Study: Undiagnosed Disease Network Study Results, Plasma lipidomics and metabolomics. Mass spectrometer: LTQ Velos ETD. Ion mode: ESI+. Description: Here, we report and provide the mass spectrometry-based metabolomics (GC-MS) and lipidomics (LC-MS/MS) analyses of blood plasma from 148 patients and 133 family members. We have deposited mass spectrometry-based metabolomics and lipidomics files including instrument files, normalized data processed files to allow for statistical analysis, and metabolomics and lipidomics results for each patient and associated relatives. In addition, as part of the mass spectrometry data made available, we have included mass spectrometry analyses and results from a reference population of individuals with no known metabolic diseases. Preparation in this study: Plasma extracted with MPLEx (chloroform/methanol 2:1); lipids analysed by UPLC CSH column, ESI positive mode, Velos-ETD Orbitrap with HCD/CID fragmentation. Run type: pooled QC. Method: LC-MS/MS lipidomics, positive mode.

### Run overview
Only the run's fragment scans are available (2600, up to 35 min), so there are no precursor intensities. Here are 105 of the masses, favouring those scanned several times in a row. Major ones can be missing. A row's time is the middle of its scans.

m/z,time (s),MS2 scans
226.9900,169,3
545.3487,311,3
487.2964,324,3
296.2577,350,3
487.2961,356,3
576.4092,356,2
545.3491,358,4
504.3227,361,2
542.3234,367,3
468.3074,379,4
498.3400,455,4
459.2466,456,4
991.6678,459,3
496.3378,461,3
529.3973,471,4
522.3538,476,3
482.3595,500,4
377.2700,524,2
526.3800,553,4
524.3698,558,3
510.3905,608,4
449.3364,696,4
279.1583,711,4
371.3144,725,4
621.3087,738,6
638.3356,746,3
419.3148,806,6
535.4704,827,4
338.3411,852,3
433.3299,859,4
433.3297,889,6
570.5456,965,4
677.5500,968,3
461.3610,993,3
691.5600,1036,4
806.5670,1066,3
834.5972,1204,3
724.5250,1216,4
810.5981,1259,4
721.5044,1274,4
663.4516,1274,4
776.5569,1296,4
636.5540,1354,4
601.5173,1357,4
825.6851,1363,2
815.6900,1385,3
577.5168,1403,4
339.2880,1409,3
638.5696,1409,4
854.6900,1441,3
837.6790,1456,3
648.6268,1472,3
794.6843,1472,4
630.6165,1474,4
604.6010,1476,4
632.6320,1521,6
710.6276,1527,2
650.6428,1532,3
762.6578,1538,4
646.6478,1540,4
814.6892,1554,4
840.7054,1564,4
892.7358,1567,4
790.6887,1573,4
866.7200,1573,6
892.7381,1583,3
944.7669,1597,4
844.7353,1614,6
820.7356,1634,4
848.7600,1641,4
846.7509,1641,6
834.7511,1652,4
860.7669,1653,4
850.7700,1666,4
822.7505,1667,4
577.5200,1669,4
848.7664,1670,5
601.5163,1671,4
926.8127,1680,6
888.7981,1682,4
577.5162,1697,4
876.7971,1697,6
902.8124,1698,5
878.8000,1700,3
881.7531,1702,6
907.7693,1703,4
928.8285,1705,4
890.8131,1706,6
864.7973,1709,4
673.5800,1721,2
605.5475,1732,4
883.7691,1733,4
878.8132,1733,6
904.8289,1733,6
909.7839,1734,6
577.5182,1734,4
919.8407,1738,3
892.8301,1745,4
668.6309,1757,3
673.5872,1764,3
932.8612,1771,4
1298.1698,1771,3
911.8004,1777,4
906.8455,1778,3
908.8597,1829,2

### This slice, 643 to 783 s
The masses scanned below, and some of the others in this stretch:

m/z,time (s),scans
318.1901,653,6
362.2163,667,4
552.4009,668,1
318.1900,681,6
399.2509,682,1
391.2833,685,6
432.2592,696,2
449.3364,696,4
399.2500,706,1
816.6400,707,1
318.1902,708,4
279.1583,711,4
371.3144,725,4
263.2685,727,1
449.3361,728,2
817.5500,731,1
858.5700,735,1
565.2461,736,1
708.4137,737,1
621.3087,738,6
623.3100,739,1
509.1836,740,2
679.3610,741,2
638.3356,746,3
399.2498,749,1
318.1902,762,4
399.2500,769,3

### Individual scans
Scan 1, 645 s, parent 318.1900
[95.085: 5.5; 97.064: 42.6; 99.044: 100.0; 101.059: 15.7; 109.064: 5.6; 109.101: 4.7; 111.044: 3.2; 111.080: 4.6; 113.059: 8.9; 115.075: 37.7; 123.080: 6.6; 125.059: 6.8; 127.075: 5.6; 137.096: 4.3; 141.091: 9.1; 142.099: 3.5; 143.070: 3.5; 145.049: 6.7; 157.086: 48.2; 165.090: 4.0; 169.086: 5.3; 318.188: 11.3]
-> Ion formula C15H28NO6+; adduct and structure open.
Fragment ions:
95.085 = C7H11+
97.064 = C6H9O+
99.044 = C5H7O2+
101.059 = C5H9O2+
109.064 = C7H9O+
109.101 = C8H13+
111.080 = C7H11O+
113.059 = C6H9O2+
115.075 = C6H11O2+
123.080 = C8H11O+
125.059 = C7H9O2+
127.075 = C7H11O2+
137.096 = C9H13O+
141.091 = C8H13O2+
145.049 = C6H9O4+
157.086 = C8H13O3+
169.086 = C9H13O3+
318.188 = C15H28NO6+ precursor

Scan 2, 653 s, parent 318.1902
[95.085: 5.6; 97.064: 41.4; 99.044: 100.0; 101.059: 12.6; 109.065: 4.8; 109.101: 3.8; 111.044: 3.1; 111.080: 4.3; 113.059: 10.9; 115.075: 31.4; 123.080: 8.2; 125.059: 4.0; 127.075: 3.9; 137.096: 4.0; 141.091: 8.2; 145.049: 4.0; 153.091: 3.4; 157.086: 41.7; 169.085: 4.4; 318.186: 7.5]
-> Ion formula C15H28NO6+; adduct and structure open.
Fragment ions:
95.085 = C7H11+
97.064 = C6H9O+
99.044 = C5H7O2+
101.059 = C5H9O2+
109.065 = C7H9O+
111.080 = C7H11O+
113.059 = C6H9O2+
115.075 = C6H11O2+
123.080 = C8H11O+
125.059 = C7H9O2+
137.096 = C9H13O+
141.091 = C8H13O2+
145.049 = C6H9O4+
157.086 = C8H13O3+
169.085 = C9H13O3+

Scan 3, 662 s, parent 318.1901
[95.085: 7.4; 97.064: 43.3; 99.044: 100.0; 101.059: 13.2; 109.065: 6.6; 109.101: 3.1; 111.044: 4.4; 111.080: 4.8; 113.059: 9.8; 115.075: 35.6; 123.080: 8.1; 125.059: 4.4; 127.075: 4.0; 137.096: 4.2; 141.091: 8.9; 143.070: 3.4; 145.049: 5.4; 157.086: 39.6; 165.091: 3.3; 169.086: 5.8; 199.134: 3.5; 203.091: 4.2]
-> Ion formula C15H28NO6+; adduct and structure open.
Fragment ions:
95.085 = C7H11+
97.064 = C6H9O+
99.044 = C5H7O2+
101.059 = C5H9O2+
109.065 = C7H9O+
111.044 = C6H7O2+
111.080 = C7H11O+
113.059 = C6H9O2+
115.075 = C6H11O2+
123.080 = C8H11O+
125.059 = C7H9O2+
137.096 = C9H13O+
141.091 = C8H13O2+
145.049 = C6H9O4+
157.086 = C8H13O3+
169.086 = C9H13O3+
203.091 = C9H15O5+

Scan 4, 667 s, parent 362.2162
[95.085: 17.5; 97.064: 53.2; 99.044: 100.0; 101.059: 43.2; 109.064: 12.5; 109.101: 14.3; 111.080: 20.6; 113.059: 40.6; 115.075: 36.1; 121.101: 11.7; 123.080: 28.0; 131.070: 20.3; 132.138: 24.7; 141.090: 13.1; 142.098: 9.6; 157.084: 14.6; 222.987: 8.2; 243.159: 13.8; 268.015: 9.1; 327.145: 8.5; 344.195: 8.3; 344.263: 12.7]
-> Ion formula C17H32NO7+; adduct and structure open.
Fragment ions:
95.085 = C7H11+
97.064 = C6H9O+
99.044 = C5H7O2+
101.059 = C5H9O2+
109.064 = C7H9O+
109.101 = C8H13+
111.080 = C7H11O+
113.059 = C6H9O2+
115.075 = C6H11O2+
121.101 = C9H13+
123.080 = C8H11O+
131.070 = C6H11O3+
141.090 = C8H13O2+
243.159 = C13H23O4+

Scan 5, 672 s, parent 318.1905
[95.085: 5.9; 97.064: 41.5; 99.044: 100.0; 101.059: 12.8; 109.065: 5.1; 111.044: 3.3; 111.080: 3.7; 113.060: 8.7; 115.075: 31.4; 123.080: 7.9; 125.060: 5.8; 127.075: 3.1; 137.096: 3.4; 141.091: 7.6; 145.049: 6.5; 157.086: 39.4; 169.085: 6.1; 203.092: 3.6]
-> Ion C15H28NO6+, likely [M+NH4]+ of C15H24O6; structure open.
Fragment ions:
95.085 = C7H11+
97.064 = C6H9O+
99.044 = C5H7O2+
101.059 = C5H9O2+
109.065 = C7H9O+
113.060 = C6H9O2+
115.075 = C6H11O2+
123.080 = C8H11O+
125.060 = C7H9O2+
141.091 = C8H13O2+
145.049 = C6H9O4+
157.086 = C8H13O3+
169.085 = C9H13O3+

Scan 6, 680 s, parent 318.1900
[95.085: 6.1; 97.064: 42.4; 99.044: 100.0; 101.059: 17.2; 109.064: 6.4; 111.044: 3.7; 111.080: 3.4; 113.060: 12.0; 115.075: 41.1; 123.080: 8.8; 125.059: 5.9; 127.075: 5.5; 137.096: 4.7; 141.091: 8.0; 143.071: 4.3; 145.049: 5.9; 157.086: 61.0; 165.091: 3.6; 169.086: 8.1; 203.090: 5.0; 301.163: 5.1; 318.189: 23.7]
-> Ion formula C15H28NO6+; adduct and structure open.
Fragment ions:
95.085 = C7H11+
97.064 = C6H9O+
99.044 = C5H7O2+
101.059 = C5H9O2+
109.064 = C7H9O+
113.060 = C6H9O2+
115.075 = C6H11O2+
123.080 = C8H11O+
125.059 = C7H9O2+
127.075 = C7H11O2+
137.096 = C9H13O+
141.091 = C8H13O2+
143.071 = C7H11O3+
145.049 = C6H9O4+
157.086 = C8H13O3+
169.086 = C9H13O3+
203.090 = C9H15O5+
301.163 = C15H25O6+ loss of NH3
318.189 = C15H28NO6+ precursor

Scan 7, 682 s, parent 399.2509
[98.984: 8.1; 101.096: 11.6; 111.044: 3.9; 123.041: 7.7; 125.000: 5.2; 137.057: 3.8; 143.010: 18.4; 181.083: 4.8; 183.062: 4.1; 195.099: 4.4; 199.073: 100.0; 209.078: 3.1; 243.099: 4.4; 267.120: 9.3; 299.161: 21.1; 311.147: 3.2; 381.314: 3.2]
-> Tentative: Tri(butoxyethyl)phosphate (C18H39O7P, [M+H]+), C(CCC)OCCOP(=O)(OCCOCCCC)OCCOCCCC, or a close isomer.
Fragment ions:
98.984 = H4O4P+
101.096 = C6H13O+
125.000 = C2H6O4P+
143.010 = C2H8O5P+
199.073 = C6H16O5P+
243.099 = C8H20O6P+
299.161 = C12H28O6P+

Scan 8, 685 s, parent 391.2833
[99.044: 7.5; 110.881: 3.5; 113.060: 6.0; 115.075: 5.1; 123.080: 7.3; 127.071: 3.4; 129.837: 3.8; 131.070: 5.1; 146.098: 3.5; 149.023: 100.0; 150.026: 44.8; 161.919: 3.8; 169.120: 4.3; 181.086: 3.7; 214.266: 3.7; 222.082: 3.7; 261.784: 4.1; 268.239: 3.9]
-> Ion formula C24H39O4+; adduct and structure open. Likely class: Benzene and substituted derivatives.
Fragment ions:
99.044 = C5H7O2+
113.060 = C6H9O2+
115.075 = C6H11O2+
123.080 = C8H11O+
131.070 = C6H11O3+
149.023 = C8H5O3+
Ranked candidates for C24H38O4 [M+H]+:
Diisooctyl phthalate, CC(C)CCCCCOC(=O)c1ccccc1C(=O)OCCCCCC(C)C, p=6%
Dioctyl Phthalate, CCCCCCCCOC(=O)c1ccccc1C(=O)OCCCCCCCC, p=5%
Di-n-2-propylpentylphthalate, CCCC(CCC)COC(=O)c1ccccc1C(=O)OCC(CCC)CCC, p=4%
something else, p=85%

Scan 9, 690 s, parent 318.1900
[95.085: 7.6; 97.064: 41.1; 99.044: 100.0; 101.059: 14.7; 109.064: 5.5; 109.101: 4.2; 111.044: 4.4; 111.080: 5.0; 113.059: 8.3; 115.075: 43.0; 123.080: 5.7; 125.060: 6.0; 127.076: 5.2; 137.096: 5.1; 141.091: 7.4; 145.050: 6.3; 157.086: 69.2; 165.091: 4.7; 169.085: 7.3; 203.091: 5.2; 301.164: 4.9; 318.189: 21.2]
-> Ion formula C15H28NO6+; adduct and structure open.
Fragment ions:
95.085 = C7H11+
97.064 = C6H9O+
99.044 = C5H7O2+
101.059 = C5H9O2+
109.064 = C7H9O+
109.101 = C8H13+
111.044 = C6H7O2+
111.080 = C7H11O+
113.059 = C6H9O2+
115.075 = C6H11O2+
123.080 = C8H11O+
125.060 = C7H9O2+
127.076 = C7H11O2+
137.096 = C9H13O+
141.091 = C8H13O2+
145.050 = C6H9O4+
157.086 = C8H13O3+
165.091 = C10H13O2+
169.085 = C9H13O3+
203.091 = C9H15O5+
301.164 = C15H25O6+ loss of NH3
318.189 = C15H28NO6+ precursor

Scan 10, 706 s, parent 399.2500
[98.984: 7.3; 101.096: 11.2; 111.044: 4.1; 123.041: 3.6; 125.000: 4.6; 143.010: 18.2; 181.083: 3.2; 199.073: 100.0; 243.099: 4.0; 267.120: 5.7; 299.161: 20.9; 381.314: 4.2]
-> Level 3: C18H39O7P | [M+H]+ | Tri(butoxyethyl)phosphate or isomer | CCCCOCCOP(=O)(OCCOCCCC)OCCOCCCC. (Organic acids and derivatives / Organic phosphoric acids and derivatives).
Fragment ions:
98.984 = H4O4P+
101.096 = C6H13O+
125.000 = C2H6O4P+
143.010 = C2H8O5P+
199.073 = C6H16O5P+
243.099 = C8H20O6P+
299.161 = C12H28O6P+

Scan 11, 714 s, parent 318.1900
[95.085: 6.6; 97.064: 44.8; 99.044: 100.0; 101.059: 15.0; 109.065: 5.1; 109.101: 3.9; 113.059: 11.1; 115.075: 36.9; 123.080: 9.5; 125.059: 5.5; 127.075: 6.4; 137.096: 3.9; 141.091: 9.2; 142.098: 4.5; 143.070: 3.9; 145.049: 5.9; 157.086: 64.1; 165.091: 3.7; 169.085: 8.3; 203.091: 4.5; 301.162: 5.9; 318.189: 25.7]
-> Ion formula C15H28NO6+; adduct and structure open.
Fragment ions:
95.085 = C7H11+
97.064 = C6H9O+
99.044 = C5H7O2+
101.059 = C5H9O2+
109.065 = C7H9O+
113.059 = C6H9O2+
115.075 = C6H11O2+
123.080 = C8H11O+
125.059 = C7H9O2+
127.075 = C7H11O2+
141.091 = C8H13O2+
145.049 = C6H9O4+
157.086 = C8H13O3+
169.085 = C9H13O3+
203.091 = C9H15O5+
301.162 = C15H25O6+ loss of NH3
318.189 = C15H28NO6+ precursor

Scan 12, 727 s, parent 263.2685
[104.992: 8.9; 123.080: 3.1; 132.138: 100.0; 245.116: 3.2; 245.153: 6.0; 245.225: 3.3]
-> Tentative composition C14H35N2O2+.
Fragment ions:
132.138 = C7H18NO+

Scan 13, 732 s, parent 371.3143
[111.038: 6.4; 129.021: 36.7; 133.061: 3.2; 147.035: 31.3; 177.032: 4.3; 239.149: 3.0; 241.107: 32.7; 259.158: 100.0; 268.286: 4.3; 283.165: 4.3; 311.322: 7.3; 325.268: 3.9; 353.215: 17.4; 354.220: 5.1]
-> Ion formula C22H43O4+; adduct and structure open. A better scan would help confirm this. Some main peaks are unassigned, so the spectrum may be mixed.

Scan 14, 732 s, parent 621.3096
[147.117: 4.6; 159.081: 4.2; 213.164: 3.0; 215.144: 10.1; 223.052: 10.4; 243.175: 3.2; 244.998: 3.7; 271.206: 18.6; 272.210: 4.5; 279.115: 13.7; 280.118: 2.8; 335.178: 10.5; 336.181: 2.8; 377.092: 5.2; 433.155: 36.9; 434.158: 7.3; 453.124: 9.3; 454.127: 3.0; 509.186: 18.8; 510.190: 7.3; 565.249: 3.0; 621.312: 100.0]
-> Ion C33H51O7P2+, likely [M+H]+ of C33H50O7P2; structure open. Likely class: Benzene and substituted derivatives.
Fragment ions:
147.117 = C11H15+
159.081 = C11H11O+
215.144 = C15H19O+
223.052 = C11H12O3P+
243.175 = C17H23O+
271.206 = C19H27O+
377.092 = C15H23O7P2+
433.155 = C19H31O7P2+
453.124 = C21H27O7P2+
509.186 = C25H35O7P2+
565.249 = C29H43O7P2+ loss of C4H8
621.312 = C33H51O7P2+ precursor

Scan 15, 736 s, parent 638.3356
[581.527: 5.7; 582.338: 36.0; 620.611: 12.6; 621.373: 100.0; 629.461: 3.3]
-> Tentative composition C33H54NO7P2+. Another ion of the same compound would help confirm this. Some main peaks are unassigned, so the spectrum may be mixed.

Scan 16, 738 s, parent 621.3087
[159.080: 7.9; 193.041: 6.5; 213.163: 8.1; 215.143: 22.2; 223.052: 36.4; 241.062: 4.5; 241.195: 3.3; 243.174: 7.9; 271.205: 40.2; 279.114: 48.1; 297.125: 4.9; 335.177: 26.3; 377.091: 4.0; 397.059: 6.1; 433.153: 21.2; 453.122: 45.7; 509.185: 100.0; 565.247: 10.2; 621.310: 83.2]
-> Ion C33H51O7P2+, likely [M+H]+ of C33H50O7P2; structure open. Likely class: Benzene and substituted derivatives.
Fragment ions:
159.080 = C11H11O+
213.163 = C16H21+
215.143 = C15H19O+
223.052 = C11H12O3P+
241.062 = C11H14O4P+
243.174 = C17H23O+
271.205 = C19H27O+
279.114 = C15H20O3P+
297.125 = C15H22O4P+
335.177 = C19H28O3P+
397.059 = C17H19O7P2+
433.153 = C19H31O7P2+
453.122 = C21H27O7P2+
509.185 = C25H35O7P2+
565.247 = C29H43O7P2+ loss of C4H8
621.310 = C33H51O7P2+ precursor

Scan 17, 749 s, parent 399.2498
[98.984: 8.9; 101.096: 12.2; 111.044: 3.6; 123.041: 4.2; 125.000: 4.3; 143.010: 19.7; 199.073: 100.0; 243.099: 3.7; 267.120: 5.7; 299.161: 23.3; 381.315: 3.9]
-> Formula C18H39O7P, ion [M+H]+. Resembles Tri(butoxyethyl)phosphate (CCCCOCCOP(=O)(OCCOCCCC)OCCOCCCC) but not peak for peak; possibly an isomer. Class: Organic acids and derivatives / Organic phosphoric acids and derivatives.
Fragment ions:
98.984 = H4O4P+
101.096 = C6H13O+
125.000 = C2H6O4P+
143.010 = C2H8O5P+
199.073 = C6H16O5P+
243.099 = C8H20O6P+
299.161 = C12H28O6P+

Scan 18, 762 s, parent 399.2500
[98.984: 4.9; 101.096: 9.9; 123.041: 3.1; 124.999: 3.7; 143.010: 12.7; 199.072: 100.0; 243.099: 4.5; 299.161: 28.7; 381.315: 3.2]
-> C18H39O7P, [M+H]+: Tri(butoxyethyl)phosphate or an isomer (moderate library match). CCCCOCCOP(=O)(OCCOCCCC)OCCOCCCC. Belongs to Organic acids and derivatives > Organic phosphoric acids and derivatives.
Fragment ions:
98.984 = H4O4P+
101.096 = C6H13O+
124.999 = C2H6O4P+
143.010 = C2H8O5P+
199.072 = C6H16O5P+
243.099 = C8H20O6P+
299.161 = C12H28O6P+

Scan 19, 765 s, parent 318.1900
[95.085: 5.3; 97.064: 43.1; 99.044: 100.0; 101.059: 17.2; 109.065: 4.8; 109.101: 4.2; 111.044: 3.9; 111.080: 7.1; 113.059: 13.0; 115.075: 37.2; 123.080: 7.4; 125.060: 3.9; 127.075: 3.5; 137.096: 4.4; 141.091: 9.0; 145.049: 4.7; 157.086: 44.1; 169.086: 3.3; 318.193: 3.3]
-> Ion formula C15H28NO6+; adduct and structure open.
Fragment ions:
95.085 = C7H11+
97.064 = C6H9O+
99.044 = C5H7O2+
101.059 = C5H9O2+
109.065 = C7H9O+
109.101 = C8H13+
111.080 = C7H11O+
113.059 = C6H9O2+
115.075 = C6H11O2+
123.080 = C8H11O+
137.096 = C9H13O+
141.091 = C8H13O2+
145.049 = C6H9O4+
157.086 = C8H13O3+
318.193 = C15H28NO6+ precursor

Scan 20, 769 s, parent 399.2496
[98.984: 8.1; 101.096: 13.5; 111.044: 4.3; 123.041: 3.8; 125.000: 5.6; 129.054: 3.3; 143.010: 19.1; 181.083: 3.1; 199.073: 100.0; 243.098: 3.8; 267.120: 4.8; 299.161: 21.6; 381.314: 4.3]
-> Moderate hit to Tri(butoxyethyl)phosphate, O(CCCC)CCOP(=O)(OCCOCCCC)OCCOCCCC; C18H39O7P as [M+H]+. The formula is firmer than the structure.
Fragment ions:
98.984 = H4O4P+
101.096 = C6H13O+
125.000 = C2H6O4P+
143.010 = C2H8O5P+
199.073 = C6H16O5P+
243.098 = C8H20O6P+
299.161 = C12H28O6P+

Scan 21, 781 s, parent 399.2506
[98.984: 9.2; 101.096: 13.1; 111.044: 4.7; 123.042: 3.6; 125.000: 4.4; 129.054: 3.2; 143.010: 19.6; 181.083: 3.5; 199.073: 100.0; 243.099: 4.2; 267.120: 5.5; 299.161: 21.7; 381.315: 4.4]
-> C18H39O7P, [M+H]+: Tri(butoxyethyl)phosphate or an isomer (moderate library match). CCCCOCCOP(=O)(OCCOCCCC)OCCOCCCC. Class: Organic acids and derivatives > Organic phosphoric acids and derivatives.
Fragment ions:
98.984 = H4O4P+
101.096 = C6H13O+
125.000 = C2H6O4P+
143.010 = C2H8O5P+
199.073 = C6H16O5P+
243.099 = C8H20O6P+
299.161 = C12H28O6P+

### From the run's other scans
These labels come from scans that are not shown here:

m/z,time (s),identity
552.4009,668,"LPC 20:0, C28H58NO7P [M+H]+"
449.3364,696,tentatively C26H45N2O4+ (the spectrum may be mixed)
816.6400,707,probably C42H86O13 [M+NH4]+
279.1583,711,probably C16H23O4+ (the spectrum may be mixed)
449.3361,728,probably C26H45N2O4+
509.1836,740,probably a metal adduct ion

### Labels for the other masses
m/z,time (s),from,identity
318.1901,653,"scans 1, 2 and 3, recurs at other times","C15H28NO6+ (perhaps background, or a peak's tail)"
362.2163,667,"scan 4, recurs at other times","C17H32NO7+ (perhaps background, or a peak's tail)"
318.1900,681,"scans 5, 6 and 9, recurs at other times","probably C15H24O6 [M+NH4]+ (perhaps background, or a peak's tail)"
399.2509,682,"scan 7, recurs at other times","tentatively Tri(butoxyethyl)phosphate or an isomer, C18H39O7P [M+H]+, usually a lab contaminant (perhaps background, or a peak's tail)"
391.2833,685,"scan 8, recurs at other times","C24H39O4+ (perhaps background, or a peak's tail)"
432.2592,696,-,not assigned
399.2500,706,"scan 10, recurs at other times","tentatively Tri(butoxyethyl)phosphate or an isomer, C18H39O7P [M+H]+, usually a lab contaminant (perhaps background, or a peak's tail)"
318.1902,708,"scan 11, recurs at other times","C15H28NO6+ (perhaps background, or a peak's tail)"
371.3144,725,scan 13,probably C22H43O4+ (the spectrum may be mixed)
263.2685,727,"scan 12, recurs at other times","tentatively C14H35N2O2+ (perhaps background, or a peak's tail)"
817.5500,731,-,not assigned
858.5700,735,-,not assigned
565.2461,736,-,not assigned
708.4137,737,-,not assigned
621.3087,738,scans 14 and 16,probably C33H50O7P2 [M+H]+
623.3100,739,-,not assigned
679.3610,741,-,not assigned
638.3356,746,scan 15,tentatively C33H54NO7P2+ (the spectrum may be mixed)
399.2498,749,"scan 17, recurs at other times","tentatively Tri(butoxyethyl)phosphate or an isomer, C18H39O7P [M+H]+, usually a lab contaminant (perhaps background, or a peak's tail)"
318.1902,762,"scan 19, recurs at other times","C15H28NO6+ (perhaps background, or a peak's tail)"
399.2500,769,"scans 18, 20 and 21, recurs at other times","tentatively Tri(butoxyethyl)phosphate or an isomer, C18H39O7P [M+H]+, usually a lab contaminant (perhaps background, or a peak's tail)"